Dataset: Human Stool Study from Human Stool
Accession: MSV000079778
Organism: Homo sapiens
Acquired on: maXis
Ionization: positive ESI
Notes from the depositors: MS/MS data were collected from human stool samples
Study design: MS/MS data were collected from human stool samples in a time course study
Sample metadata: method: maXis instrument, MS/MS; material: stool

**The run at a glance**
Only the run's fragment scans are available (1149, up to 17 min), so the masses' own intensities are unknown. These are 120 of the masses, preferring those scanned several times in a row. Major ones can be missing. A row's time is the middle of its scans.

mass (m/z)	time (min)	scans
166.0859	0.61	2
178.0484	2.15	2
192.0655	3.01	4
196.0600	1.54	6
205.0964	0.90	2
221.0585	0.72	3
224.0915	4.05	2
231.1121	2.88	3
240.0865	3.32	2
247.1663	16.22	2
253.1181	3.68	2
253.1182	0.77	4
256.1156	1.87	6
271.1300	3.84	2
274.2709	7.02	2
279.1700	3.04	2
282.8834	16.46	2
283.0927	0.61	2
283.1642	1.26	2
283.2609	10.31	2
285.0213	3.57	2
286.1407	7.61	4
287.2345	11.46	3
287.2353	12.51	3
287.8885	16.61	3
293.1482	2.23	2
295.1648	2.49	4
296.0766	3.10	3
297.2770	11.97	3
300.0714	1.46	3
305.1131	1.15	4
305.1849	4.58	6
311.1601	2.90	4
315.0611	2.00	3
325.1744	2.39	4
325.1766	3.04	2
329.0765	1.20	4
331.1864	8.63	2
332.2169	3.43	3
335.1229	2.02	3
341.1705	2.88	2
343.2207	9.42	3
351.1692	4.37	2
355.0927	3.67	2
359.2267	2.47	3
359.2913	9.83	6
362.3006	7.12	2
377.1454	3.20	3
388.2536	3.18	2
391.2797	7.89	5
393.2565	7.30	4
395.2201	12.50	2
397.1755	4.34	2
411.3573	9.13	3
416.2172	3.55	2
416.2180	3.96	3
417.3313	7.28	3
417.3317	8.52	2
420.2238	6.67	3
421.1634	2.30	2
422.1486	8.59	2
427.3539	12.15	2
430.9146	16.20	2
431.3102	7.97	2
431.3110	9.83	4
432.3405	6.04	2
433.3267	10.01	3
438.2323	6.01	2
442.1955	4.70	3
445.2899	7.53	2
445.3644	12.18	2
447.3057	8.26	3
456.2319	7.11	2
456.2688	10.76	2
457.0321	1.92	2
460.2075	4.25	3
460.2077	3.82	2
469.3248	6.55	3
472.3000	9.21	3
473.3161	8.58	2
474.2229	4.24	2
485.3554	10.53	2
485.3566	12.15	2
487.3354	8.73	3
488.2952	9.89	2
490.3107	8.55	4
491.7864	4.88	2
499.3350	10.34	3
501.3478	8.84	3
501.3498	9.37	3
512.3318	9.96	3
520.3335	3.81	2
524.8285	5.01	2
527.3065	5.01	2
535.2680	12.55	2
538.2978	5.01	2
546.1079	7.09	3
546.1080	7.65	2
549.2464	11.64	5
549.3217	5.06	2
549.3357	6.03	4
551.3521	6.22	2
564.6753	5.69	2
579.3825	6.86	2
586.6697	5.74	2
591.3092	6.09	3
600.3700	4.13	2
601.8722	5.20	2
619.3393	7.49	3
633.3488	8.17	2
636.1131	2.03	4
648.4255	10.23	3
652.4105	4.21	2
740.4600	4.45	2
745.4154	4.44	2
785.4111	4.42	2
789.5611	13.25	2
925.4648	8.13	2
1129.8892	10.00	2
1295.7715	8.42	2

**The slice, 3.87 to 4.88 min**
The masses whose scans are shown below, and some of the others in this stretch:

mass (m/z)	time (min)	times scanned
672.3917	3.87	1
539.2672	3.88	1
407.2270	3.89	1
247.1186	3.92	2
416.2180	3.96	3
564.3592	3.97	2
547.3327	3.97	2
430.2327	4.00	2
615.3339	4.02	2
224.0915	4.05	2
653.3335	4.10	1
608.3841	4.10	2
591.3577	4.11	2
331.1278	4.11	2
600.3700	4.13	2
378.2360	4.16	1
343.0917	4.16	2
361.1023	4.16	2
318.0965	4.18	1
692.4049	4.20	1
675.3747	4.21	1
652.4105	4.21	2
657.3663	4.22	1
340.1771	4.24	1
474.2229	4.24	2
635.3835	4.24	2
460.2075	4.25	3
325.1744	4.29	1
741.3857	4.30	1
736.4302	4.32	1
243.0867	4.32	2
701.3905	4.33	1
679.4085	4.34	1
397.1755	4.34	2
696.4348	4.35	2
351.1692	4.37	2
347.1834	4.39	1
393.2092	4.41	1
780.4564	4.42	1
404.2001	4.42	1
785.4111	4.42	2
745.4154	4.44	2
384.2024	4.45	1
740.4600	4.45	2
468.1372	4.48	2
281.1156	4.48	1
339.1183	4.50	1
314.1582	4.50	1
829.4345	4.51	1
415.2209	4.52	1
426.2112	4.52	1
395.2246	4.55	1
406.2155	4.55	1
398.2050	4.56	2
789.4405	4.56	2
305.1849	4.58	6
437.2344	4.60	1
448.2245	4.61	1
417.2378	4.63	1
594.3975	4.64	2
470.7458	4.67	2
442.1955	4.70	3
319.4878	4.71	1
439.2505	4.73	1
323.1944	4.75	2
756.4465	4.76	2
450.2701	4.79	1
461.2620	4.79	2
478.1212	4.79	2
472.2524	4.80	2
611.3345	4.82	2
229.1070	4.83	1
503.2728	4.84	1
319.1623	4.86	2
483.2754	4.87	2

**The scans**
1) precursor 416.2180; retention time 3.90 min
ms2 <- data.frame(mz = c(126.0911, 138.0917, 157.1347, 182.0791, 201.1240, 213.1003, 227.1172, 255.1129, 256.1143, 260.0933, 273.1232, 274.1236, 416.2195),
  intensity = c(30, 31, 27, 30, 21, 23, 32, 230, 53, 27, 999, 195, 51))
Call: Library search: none. Formula candidates: C22H30N3O5+ 0.26.

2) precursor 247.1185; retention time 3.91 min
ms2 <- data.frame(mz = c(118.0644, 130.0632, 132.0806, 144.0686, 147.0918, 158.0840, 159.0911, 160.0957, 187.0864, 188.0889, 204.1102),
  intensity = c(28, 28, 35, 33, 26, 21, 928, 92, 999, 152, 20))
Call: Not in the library, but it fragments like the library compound (Nc1nc(O)c(Cc2c[nH]c3ccccc23)o1) offset by +17.0265 = +H3N. (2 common, 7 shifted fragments) Ion formula C12H15N4O2+. Treat the relationship as a lead only.
Annotated peaks: 118.0644 C8H8N+; 132.0806 C9H10N+; 147.0918 C9H11N2+; 159.0911 C10H11N2+; 187.0864 C11H11N2O+

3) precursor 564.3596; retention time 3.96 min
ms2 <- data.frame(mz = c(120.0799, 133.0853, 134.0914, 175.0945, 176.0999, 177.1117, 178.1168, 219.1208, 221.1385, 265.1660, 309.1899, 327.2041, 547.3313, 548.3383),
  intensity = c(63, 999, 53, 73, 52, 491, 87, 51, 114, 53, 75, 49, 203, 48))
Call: Likely dodecaethylene glycol, OCCOCCOCCOCCOCCOCCOCCOCCOCCOCCOCCOCCO (C24H50O13, [M+NH4]+). (p = 0.78). Class: Organooxygen compounds.
Annotated peaks: 133.0853 C6H13O3+ (*CCOCCOCCO); 175.0945 C8H15O4+; 177.1117 C8H17O4+ (*CCOCCOCCOCCO); 219.1208 C10H19O5+; 221.1385 C10H21O5+ (*CCOCCOCCOCCOCCO); 265.1660 C12H25O6+ (*CCOCCOCCOCCOCCOCCO); 309.1899 C14H29O7+ (*CCOCCOCCOCCOCCOCCOCCO); 327.2041 C14H31O8+ (*OCCOCCOCCOCCOCCOCCOCCO); 547.3313 C24H51O13+
Ranked candidates for C24H50O13 [M+NH4]+: dodecaethylene glycol, OCCOCCOCCOCCOCCOCCOCCOCCOCCOCCOCCOCCO, p=78%; other, p=22%

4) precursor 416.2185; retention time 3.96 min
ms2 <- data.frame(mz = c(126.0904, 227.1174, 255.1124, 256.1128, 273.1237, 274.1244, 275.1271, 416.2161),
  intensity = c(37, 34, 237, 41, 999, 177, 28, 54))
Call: Best ion formula, uncertain: C22H30N3O5+. (p = 0.62).
Annotated peaks: 255.1124 C15H15N2O2+; 273.1237 C15H17N2O3+; 416.2161 precursor

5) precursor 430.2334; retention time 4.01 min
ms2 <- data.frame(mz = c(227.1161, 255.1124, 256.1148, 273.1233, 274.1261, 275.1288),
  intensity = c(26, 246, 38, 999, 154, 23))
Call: C23H32N3O5+; most likely C23H31N3O5 as [M+H]+. No structure assigned. (p = 0.73).
Annotated peaks: 255.1124 C15H15N2O2+; 273.1233 C15H17N2O3+

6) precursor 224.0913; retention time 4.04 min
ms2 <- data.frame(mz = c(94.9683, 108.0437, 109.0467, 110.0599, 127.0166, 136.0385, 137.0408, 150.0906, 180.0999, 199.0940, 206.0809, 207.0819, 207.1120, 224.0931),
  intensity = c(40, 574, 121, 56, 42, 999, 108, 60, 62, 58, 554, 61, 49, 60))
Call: C11H14NO4+; most likely C11H13NO4 as [M+H]+. No structure assigned. (p = 0.95).
Annotated peaks: 108.0437 C6H6NO+; 110.0599 C6H8NO+; 136.0385 C7H6NO2+; 150.0906 C9H12NO+; 180.0999 C10H14NO2+; 206.0809 C11H12NO3+; 224.0931 precursor
Ranked candidates for C11H13NO4 [M+H]+: 5-(butanoylamino)-2-hydroxybenzoic acid, CCCC(=O)Nc1ccc(O)c(C(=O)O)c1, p=48%; 2-hydroxy-5-(2-methylpropanoylamino)benzoic acid, CC(C)C(=O)Nc1ccc(O)c(C(=O)O)c1, p=6%; other, p=46%

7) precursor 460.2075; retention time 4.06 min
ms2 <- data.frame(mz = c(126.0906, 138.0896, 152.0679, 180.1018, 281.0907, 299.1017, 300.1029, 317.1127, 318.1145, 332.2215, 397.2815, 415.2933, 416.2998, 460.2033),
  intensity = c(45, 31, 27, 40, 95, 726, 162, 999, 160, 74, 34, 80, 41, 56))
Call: Best ion formula, uncertain: C23H30N3O7+. (p = 0.73).
Annotated peaks: 126.0906 C7H12NO+; 281.0907 C16H13N2O3+; 299.1017 C16H15N2O4+; 317.1127 C16H17N2O5+; 332.2215 C20H30NO3+; 460.2033 precursor

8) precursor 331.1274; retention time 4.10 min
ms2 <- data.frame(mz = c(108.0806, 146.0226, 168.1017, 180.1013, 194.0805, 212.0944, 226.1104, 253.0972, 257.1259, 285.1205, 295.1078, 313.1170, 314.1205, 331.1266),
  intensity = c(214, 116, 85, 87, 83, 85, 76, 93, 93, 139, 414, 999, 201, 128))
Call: C17H19N2O5+; most likely C17H18N2O5 as [M+H]+. No structure assigned. (p = 0.94).
Annotated peaks: 108.0806 C7H10N+; 168.1017 C9H14NO2+; 180.1013 C10H14NO2+; 194.0805 C10H12NO3+; 253.0972 C15H13N2O2+; 285.1205 C16H17N2O3+; 295.1078 C17H15N2O3+; 313.1170 C17H17N2O4+; 331.1266 precursor

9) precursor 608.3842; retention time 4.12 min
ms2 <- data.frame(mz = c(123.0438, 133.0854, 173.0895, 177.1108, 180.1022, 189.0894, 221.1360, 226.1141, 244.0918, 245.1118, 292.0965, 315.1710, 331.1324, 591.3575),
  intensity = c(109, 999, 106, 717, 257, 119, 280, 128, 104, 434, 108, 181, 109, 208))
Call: Best ion formula, uncertain: C26H58NO14+. (p = 0.81). Class: Organooxygen compounds.
Annotated peaks: 123.0438 C7H7O2+; 133.0854 C6H13O3+; 177.1108 C8H17O4+; 180.1022 C10H14NO2+; 189.0894 C12H13O2+; 221.1360 C10H21O5+; 315.1710 C23H23O+; 591.3575 C26H55O14+

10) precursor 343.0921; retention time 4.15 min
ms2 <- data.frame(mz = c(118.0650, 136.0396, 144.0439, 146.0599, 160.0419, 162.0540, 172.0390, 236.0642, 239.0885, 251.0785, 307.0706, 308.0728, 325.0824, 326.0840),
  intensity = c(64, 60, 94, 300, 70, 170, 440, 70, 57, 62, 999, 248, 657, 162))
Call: C17H15N2O6+; most likely C17H14N2O6 as [M+H]+. No structure assigned. (p = 0.90).
Annotated peaks: 118.0650 C8H8N+; 136.0396 C7H6NO2+; 144.0439 C9H6NO+; 146.0599 C9H8NO+; 162.0540 C9H8NO2+; 172.0390 C10H6NO2+; 307.0706 C17H11N2O4+; 325.0824 C17H13N2O5+

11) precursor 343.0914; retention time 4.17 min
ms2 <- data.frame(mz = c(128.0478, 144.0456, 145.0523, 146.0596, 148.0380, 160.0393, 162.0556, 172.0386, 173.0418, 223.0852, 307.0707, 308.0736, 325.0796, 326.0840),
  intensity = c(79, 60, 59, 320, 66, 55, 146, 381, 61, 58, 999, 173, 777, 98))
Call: C17H15N2O6+; most likely C17H14N2O6 as [M+H]+. No structure assigned. (p = 0.92).
Annotated peaks: 128.0478 C9H6N+; 144.0456 C9H6NO+; 146.0596 C9H8NO+; 148.0380 C8H6NO2+; 160.0393 C9H6NO2+; 162.0556 C9H8NO2+; 172.0386 C10H6NO2+; 223.0852 C14H11N2O+; 307.0707 C17H11N2O4+; 325.0796 C17H13N2O5+

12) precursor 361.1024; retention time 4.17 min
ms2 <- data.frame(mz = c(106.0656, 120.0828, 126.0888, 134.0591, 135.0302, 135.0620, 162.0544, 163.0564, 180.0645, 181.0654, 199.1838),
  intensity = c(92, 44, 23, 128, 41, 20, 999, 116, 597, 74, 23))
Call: C17H17N2O7+; most likely C17H16N2O7 as [M+H]+. No structure assigned. (p = 0.89).
Annotated peaks: 106.0656 C7H8N+; 134.0591 C8H8NO+; 135.0302 C4H7O5+; 162.0544 C9H8NO2+; 180.0645 C9H10NO3+

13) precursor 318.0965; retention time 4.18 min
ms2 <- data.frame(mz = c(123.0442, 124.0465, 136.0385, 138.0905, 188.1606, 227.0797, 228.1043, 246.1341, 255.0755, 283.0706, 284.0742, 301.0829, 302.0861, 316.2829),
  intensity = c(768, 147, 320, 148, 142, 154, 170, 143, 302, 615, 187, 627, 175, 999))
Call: Best ion formula, uncertain: C16H16NO6+. Some main peaks are unassigned, so the spectrum may be mixed.

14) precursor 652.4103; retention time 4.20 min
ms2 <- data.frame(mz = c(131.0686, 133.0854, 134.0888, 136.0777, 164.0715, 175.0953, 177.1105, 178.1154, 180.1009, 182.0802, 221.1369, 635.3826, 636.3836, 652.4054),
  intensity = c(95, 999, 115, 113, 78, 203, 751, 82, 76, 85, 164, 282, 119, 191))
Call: C28H62NO15+; most likely C28H58O15 as [M+NH4]+. No structure assigned. (p = 0.94).
Annotated peaks: 131.0686 C6H11O3+; 133.0854 C6H13O3+; 164.0715 C9H10NO2+; 175.0953 C8H15O4+; 177.1105 C8H17O4+; 180.1009 C10H14NO2+; 182.0802 C9H12NO3+; 221.1369 C10H21O5+; 635.3826 C28H59O15+; 652.4054 precursor

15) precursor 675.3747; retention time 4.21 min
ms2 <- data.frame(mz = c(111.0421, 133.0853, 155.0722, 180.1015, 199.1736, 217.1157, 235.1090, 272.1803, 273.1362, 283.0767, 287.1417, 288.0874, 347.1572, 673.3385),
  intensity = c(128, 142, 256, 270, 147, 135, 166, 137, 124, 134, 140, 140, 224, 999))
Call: Best ion formula, uncertain: C30H59O16+. This spectrum alone may not be enough to confirm it.

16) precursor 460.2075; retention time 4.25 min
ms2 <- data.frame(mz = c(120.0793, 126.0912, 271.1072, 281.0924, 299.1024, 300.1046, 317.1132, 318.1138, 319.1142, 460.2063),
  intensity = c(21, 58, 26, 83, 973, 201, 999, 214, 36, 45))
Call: Best ion formula, uncertain: C23H30N3O7+. (p = 0.73).
Annotated peaks: 126.0912 C7H12NO+; 281.0924 C16H13N2O3+; 299.1024 C16H15N2O4+; 317.1132 C16H17N2O5+; 460.2063 precursor

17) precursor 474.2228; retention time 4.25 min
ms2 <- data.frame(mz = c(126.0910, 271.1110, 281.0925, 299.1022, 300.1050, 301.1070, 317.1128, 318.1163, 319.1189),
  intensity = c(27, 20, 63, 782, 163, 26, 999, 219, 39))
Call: The ion is C24H32N3O7+. (p = 0.96).
Annotated peaks: 281.0925 C16H13N2O3+; 299.1022 C16H15N2O4+; 317.1128 C16H17N2O5+

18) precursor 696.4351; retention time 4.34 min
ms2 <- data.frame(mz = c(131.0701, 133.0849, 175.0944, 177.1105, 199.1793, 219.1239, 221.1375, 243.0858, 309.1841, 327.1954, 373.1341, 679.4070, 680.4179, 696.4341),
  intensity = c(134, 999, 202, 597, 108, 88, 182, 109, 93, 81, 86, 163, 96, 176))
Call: Likely HO-PEG15-OH, OCCOCCOCCOCCOCCOCCOCCOCCOCCOCCOCCOCCOCCOCCOCCO (C30H62O16, [M+NH4]+). (p = 0.85). Class: Organooxygen compounds.
Annotated peaks: 131.0701 C6H11O3+; 133.0849 C6H13O3+ (*CCOCCOCCO); 177.1105 C8H17O4+ (*CCOCCOCCOCCO); 219.1239 C10H19O5+; 221.1375 C10H21O5+ (*CCOCCOCCOCCOCCO); 243.0858 C11H15O6+; 309.1841 C21H25O2+; 327.1954 C21H27O3+; 373.1341 C13H25O12+; 679.4070 C30H63O16+; 696.4341 precursor
Ranked candidates for C30H62O16 [M+NH4]+: HO-PEG15-OH, OCCOCCOCCOCCOCCOCCOCCOCCOCCOCCOCCOCCOCCOCCOCCO, p=85%; other, p=15%

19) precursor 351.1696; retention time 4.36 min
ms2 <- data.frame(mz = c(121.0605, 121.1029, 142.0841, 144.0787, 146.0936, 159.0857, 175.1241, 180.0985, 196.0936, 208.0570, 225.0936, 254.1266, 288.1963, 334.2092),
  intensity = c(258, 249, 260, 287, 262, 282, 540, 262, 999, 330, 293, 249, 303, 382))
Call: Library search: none. Formula: undetermined. By mass alone: 121.1029 C9H13+.

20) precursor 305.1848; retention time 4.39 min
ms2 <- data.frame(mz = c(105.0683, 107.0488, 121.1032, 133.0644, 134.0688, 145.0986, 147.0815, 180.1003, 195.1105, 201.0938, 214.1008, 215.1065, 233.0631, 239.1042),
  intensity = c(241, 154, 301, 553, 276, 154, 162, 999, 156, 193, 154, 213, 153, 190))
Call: The ion is C17H25N2O3+. This scan alone may not settle the call. (p = 0.91).
Annotated peaks: 105.0683 C8H9+; 107.0488 C7H7O+; 133.0644 C9H9O+; 145.0986 C6H13N2O2+; 147.0815 C10H11O+; 180.1003 C10H14NO2+; 195.1105 C10H15N2O2+; 215.1065 C14H15O2+

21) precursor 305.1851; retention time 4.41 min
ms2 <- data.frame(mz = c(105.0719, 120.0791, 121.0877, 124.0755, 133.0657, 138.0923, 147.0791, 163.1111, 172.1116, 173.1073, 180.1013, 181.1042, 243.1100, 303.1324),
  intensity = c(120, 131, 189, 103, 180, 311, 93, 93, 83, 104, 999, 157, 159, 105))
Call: The ion is C17H25N2O3+. This scan alone may not settle the call. (p = 0.91).
Annotated peaks: 120.0791 C8H10N+; 121.0877 C5H13O3+; 124.0755 C7H10NO+; 133.0657 C9H9O+; 138.0923 C8H12NO+; 147.0791 C10H11O+; 163.1111 C11H15O+; 172.1116 C12H14N+; 173.1073 C11H13N2+; 180.1013 C10H14NO2+; 243.1100 C14H15N2O2+

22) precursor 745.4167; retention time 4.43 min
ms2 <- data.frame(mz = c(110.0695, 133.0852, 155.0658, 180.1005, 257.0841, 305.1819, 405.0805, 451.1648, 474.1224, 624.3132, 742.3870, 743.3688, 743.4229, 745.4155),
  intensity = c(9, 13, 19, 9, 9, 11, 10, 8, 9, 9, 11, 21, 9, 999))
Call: Best ion formula, uncertain: C32H66NaO17+. Another ion of the same compound would help confirm this.

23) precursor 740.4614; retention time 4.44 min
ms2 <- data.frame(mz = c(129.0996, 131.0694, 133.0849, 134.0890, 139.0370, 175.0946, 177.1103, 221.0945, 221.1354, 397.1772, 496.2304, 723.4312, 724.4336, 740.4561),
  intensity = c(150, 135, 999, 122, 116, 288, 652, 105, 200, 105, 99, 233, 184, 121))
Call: Likely HO-PEG16-OH, OCCOCCOCCOCCOCCOCCOCCOCCOCCOCCOCCOCCOCCOCCOCCOCCO (C32H66O17, [M+NH4]+). (p = 0.85). Class: Organooxygen compounds.
Annotated peaks: 131.0694 C6H11O3+; 133.0849 C6H13O3+ (*CCOCCOCCO); 175.0946 C8H15O4+; 177.1103 C8H17O4+ (*CCOCCOCCOCCO); 221.0945 C16H13O+; 723.4312 C32H67O17+; 724.4336 C31H66NO17+; 740.4561 precursor
Ranked candidates for C32H66O17 [M+NH4]+: HO-PEG16-OH, OCCOCCOCCOCCOCCOCCOCCOCCOCCOCCOCCOCCOCCOCCOCCOCCO, p=85%; other, p=15%

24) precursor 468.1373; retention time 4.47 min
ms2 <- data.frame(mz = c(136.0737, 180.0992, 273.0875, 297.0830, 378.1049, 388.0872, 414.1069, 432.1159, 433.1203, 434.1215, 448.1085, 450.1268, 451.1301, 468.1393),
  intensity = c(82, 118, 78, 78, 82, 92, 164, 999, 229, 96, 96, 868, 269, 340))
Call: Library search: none. Formula candidates: C21H21F3N3O6+ 0.21. Losses from the precursor: H2O to 450.1268, 2 H2O to 432.1159, 3 H2O to 414.1069.

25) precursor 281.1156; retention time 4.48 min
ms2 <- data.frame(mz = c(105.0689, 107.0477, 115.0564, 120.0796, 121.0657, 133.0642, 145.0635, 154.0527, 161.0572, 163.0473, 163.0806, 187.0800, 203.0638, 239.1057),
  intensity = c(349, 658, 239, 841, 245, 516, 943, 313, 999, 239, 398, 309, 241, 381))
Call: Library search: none. Formula candidates: C10H21N2O5S+ 0.18. Losses from the precursor: C2H2O to 239.1057.

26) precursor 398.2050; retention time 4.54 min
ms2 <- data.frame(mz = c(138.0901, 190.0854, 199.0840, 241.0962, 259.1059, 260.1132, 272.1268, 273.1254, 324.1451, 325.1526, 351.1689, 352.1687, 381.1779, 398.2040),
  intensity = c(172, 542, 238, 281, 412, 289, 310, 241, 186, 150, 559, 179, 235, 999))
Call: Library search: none. Formula candidates: C22H28N3O4+ 0.44. Losses from the precursor: NH3 to 381.1779.

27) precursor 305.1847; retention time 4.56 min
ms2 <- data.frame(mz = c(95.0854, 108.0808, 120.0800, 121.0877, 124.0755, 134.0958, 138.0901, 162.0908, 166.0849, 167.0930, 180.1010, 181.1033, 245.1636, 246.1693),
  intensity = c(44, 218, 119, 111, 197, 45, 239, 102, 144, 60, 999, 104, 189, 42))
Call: The ion is C17H25N2O3+. (p = 0.98).
Annotated peaks: 95.0854 C7H11+; 108.0808 C7H10N+; 120.0800 C8H10N+; 121.0877 C5H13O3+; 124.0755 C7H10NO+; 134.0958 C9H12N+; 138.0901 C8H12NO+; 162.0908 C10H12NO+; 166.0849 C9H12NO2+; 180.1010 C10H14NO2+; 245.1636 C15H21N2O+

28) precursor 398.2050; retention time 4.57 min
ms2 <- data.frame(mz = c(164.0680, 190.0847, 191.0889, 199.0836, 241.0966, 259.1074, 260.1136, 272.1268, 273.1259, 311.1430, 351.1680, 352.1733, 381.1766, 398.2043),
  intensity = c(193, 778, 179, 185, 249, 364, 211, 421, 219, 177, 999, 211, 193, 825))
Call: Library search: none. Formula candidates: C20H29N3NaO4+ 0.12. Losses from the precursor: NH3 to 381.1766.

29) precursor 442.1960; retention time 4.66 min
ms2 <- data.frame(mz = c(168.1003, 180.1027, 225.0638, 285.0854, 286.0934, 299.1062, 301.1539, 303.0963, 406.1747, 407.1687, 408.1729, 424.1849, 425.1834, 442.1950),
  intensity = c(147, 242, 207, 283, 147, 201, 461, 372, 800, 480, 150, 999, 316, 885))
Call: C23H28N3O6+; most likely C23H27N3O6 as [M+H]+. No structure assigned. This scan alone may not settle the call. (p = 0.81).
Annotated peaks: 168.1003 C9H14NO2+; 180.1027 C10H14NO2+; 285.0854 C15H13N2O4+; 301.1539 C17H21N2O3+; 303.0963 C15H15N2O5+; 406.1747 C23H24N3O4+; 424.1849 C23H26N3O5+; 442.1950 precursor

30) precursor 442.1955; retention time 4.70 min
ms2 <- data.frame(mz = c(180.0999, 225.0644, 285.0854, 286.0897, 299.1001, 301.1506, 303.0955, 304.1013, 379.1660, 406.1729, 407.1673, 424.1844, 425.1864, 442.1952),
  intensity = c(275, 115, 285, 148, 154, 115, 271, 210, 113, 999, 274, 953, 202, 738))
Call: C23H28N3O6+; most likely C23H27N3O6 as [M+H]+. No structure assigned. (p = 0.86).
Annotated peaks: 225.0644 C13H9N2O2+; 285.0854 C15H13N2O4+; 299.1001 C16H15N2O4+; 303.0955 C15H15N2O5+; 379.1660 C22H23N2O4+; 406.1729 C23H24N3O4+; 424.1844 C23H26N3O5+; 442.1952 precursor

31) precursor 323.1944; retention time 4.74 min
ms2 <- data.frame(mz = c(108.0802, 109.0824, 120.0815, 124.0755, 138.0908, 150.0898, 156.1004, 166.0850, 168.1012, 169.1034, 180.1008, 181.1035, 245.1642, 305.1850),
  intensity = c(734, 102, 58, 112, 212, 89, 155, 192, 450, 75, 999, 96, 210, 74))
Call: Best ion formula, uncertain: C17H27N2O4+. (p = 0.64).
Annotated peaks: 108.0802 C7H10N+; 120.0815 C8H10N+; 124.0755 C7H10NO+; 138.0908 C8H12NO+; 150.0898 C9H12NO+; 156.1004 C8H14NO2+; 166.0850 C9H12NO2+; 168.1012 C9H14NO2+; 180.1008 C10H14NO2+; 245.1642 C15H21N2O+; 305.1850 C17H25N2O3+

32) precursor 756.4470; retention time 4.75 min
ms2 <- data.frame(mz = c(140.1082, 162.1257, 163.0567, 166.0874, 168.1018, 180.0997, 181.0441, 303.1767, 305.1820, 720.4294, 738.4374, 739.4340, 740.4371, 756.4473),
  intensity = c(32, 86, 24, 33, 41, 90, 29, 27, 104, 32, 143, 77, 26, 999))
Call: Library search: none. Formula: undetermined. Losses from the precursor: H2O to 738.4374, 2 H2O to 720.4294.

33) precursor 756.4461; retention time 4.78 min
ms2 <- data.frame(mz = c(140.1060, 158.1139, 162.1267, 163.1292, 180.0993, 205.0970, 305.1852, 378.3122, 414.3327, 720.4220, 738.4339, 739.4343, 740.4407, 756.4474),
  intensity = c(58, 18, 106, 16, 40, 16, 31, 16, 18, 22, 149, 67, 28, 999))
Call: Formula C40H56F3N7O4 ([M+H]+), rings plus double bonds: 15. No structure assigned.
Annotated peaks: 162.1267 C11H16N+; 720.4220 C40H53F3N7O2+; 738.4339 C40H55F3N7O3+; 756.4474 precursor

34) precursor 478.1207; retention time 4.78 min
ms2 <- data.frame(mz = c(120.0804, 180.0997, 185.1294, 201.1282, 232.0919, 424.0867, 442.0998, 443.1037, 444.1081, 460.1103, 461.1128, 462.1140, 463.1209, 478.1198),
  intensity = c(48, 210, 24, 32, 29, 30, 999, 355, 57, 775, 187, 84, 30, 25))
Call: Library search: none. Formula candidates: C18H24NO14+ 0.68. Assuming C18H24NO14+: peaks explained: 460.1103 C18H22NO13+, 442.0998 C18H20NO12+, 120.0804 C8H10N+. Losses from the precursor: H2O to 460.1103, 2 H2O to 442.0998.

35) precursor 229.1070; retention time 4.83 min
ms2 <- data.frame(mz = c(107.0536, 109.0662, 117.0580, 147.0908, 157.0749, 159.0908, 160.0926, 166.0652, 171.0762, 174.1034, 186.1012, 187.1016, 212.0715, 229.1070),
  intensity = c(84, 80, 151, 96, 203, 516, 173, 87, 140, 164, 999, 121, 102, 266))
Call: C12H13N4O+; most likely C12H12N4O as [M+H]+. No structure assigned. This scan alone may not settle the call. (p = 0.86).
Annotated peaks: 109.0662 C7H9O+; 147.0908 C9H11N2+; 157.0749 C10H9N2+; 159.0908 C10H11N2+; 174.1034 C10H12N3+; 186.1012 C11H12N3+; 229.1070 precursor

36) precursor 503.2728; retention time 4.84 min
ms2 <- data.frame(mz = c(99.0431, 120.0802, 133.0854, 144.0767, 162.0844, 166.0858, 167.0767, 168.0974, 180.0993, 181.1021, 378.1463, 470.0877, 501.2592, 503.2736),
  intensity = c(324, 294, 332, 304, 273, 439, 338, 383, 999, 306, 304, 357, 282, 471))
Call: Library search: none. Formula: undetermined.

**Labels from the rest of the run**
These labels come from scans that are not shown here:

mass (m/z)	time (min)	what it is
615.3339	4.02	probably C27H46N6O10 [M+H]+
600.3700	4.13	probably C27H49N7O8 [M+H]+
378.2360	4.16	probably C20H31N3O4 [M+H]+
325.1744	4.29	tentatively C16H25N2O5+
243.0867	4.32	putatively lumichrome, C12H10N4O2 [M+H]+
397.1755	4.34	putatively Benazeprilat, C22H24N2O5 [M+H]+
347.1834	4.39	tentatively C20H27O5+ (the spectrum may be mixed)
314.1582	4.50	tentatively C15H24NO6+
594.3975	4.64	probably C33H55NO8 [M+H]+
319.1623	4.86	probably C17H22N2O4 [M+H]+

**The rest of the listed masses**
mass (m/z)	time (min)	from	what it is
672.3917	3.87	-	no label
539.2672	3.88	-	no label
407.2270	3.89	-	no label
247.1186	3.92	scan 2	C12H15N4O2+
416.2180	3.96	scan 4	tentatively C22H30N3O5+
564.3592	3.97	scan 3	likely dodecaethylene glycol, C24H50O13 [M+NH4]+, usually a lab contaminant
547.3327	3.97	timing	probably [M+H]+ of the molecule that gives 564.3592 (likely dodecaethylene glycol), usually a lab contaminant
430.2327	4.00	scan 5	probably C23H31N3O5 [M+H]+
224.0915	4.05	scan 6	probably C11H13NO4 [M+H]+
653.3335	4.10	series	likely an ethoxylated polymer, in a series 44.026 Da apart in neutral mass
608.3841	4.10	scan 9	tentatively C26H58NO14+, in a PEG-type series, so probably a contaminant
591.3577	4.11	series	likely an ethoxylated polymer, in a series 44.026 Da apart in neutral mass
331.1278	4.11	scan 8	probably C17H18N2O5 [M+H]+
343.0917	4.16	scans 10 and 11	probably C17H14N2O6 [M+H]+
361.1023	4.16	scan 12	probably C17H16N2O7 [M+H]+
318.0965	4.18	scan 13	tentatively C16H16NO6+ (the spectrum may be mixed)
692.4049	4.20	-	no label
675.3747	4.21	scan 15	tentatively C30H59O16+
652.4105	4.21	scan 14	probably C28H58O15 [M+NH4]+, in a PEG-type series, so probably a contaminant
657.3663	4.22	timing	probably [M+Na]+ of the molecule that gives 652.4105 (C28H58O15), in a PEG-type series, so probably a contaminant
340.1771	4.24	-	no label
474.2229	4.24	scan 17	C24H32N3O7+
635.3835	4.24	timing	probably [M+H]+ of the molecule that gives 652.4105 (C28H58O15), in a PEG-type series, so probably a contaminant
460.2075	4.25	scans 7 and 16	tentatively C23H30N3O7+
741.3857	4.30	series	likely an ethoxylated polymer, in a series 44.026 Da apart in neutral mass
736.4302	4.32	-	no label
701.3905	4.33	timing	probably [M+Na]+ of the molecule that gives 696.4348 (likely HO-PEG15-OH), usually a lab contaminant
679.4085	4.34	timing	probably [M+H]+ of the molecule that gives 696.4348 (likely HO-PEG15-OH), usually a lab contaminant
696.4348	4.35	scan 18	likely HO-PEG15-OH, C30H62O16 [M+NH4]+, usually a lab contaminant
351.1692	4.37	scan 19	no label
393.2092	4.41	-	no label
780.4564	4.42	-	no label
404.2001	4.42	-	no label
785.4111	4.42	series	likely an ethoxylated polymer, in a series 44.026 Da apart in neutral mass
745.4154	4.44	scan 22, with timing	probably [M+Na]+ of the molecule that gives 740.4600 (likely HO-PEG16-OH), usually a lab contaminant
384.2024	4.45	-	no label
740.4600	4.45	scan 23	likely HO-PEG16-OH, C32H66O17 [M+NH4]+, usually a lab contaminant
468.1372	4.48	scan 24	no label
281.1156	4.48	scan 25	no label
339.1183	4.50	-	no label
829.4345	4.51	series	likely an ethoxylated polymer, in a series 44.026 Da apart in neutral mass
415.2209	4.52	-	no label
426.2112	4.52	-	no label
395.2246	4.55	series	likely an ethoxylated polymer, in a series 44.026 Da apart in neutral mass
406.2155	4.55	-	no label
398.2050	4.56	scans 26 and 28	no label
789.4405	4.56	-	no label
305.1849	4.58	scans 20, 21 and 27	probably C17H25N2O3+
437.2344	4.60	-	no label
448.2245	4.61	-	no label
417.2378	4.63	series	likely an ethoxylated polymer, in a series 44.026 Da apart in neutral mass
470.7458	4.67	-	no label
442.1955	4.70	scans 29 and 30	probably C23H27N3O6 [M+H]+
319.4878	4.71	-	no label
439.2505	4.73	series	likely an ethoxylated polymer, in a series 44.026 Da apart in neutral mass
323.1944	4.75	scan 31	tentatively C17H27N2O4+
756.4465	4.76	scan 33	probably C40H56F3N7O4 [M+H]+
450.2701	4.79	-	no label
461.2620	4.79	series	likely an ethoxylated polymer, in a series 44.026 Da apart in neutral mass
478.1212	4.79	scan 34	no label
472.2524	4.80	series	likely an ethoxylated polymer, in a series 44.026 Da apart in neutral mass
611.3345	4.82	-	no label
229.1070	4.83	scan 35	probably C12H12N4O [M+H]+
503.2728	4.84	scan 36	no label
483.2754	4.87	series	likely an ethoxylated polymer, in a series 44.026 Da apart in neutral mass

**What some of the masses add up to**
- At 3.97 min, 2 masses probably come from one molecule, likely dodecaethylene glycol (C24H50O13), usually a lab contaminant: 564.3592 [M+NH4]+ and 547.3327 [M+H]+.
- At 4.21 min, 3 masses probably come from one molecule, C28H58O15, in a PEG-type series, so probably a contaminant: 652.4105 [M+NH4]+, 635.3835 [M+H]+ and 657.3663 [M+Na]+.
- At 4.35 min, 3 masses probably come from one molecule, likely HO-PEG15-OH (C30H62O16), usually a lab contaminant: 696.4348 [M+NH4]+, 679.4085 [M+H]+ and 701.3905 [M+Na]+.
- At 4.45 min, 2 masses probably come from one molecule, likely HO-PEG16-OH (C32H66O17), usually a lab contaminant: 740.4600 [M+NH4]+ and 745.4154 [M+Na]+.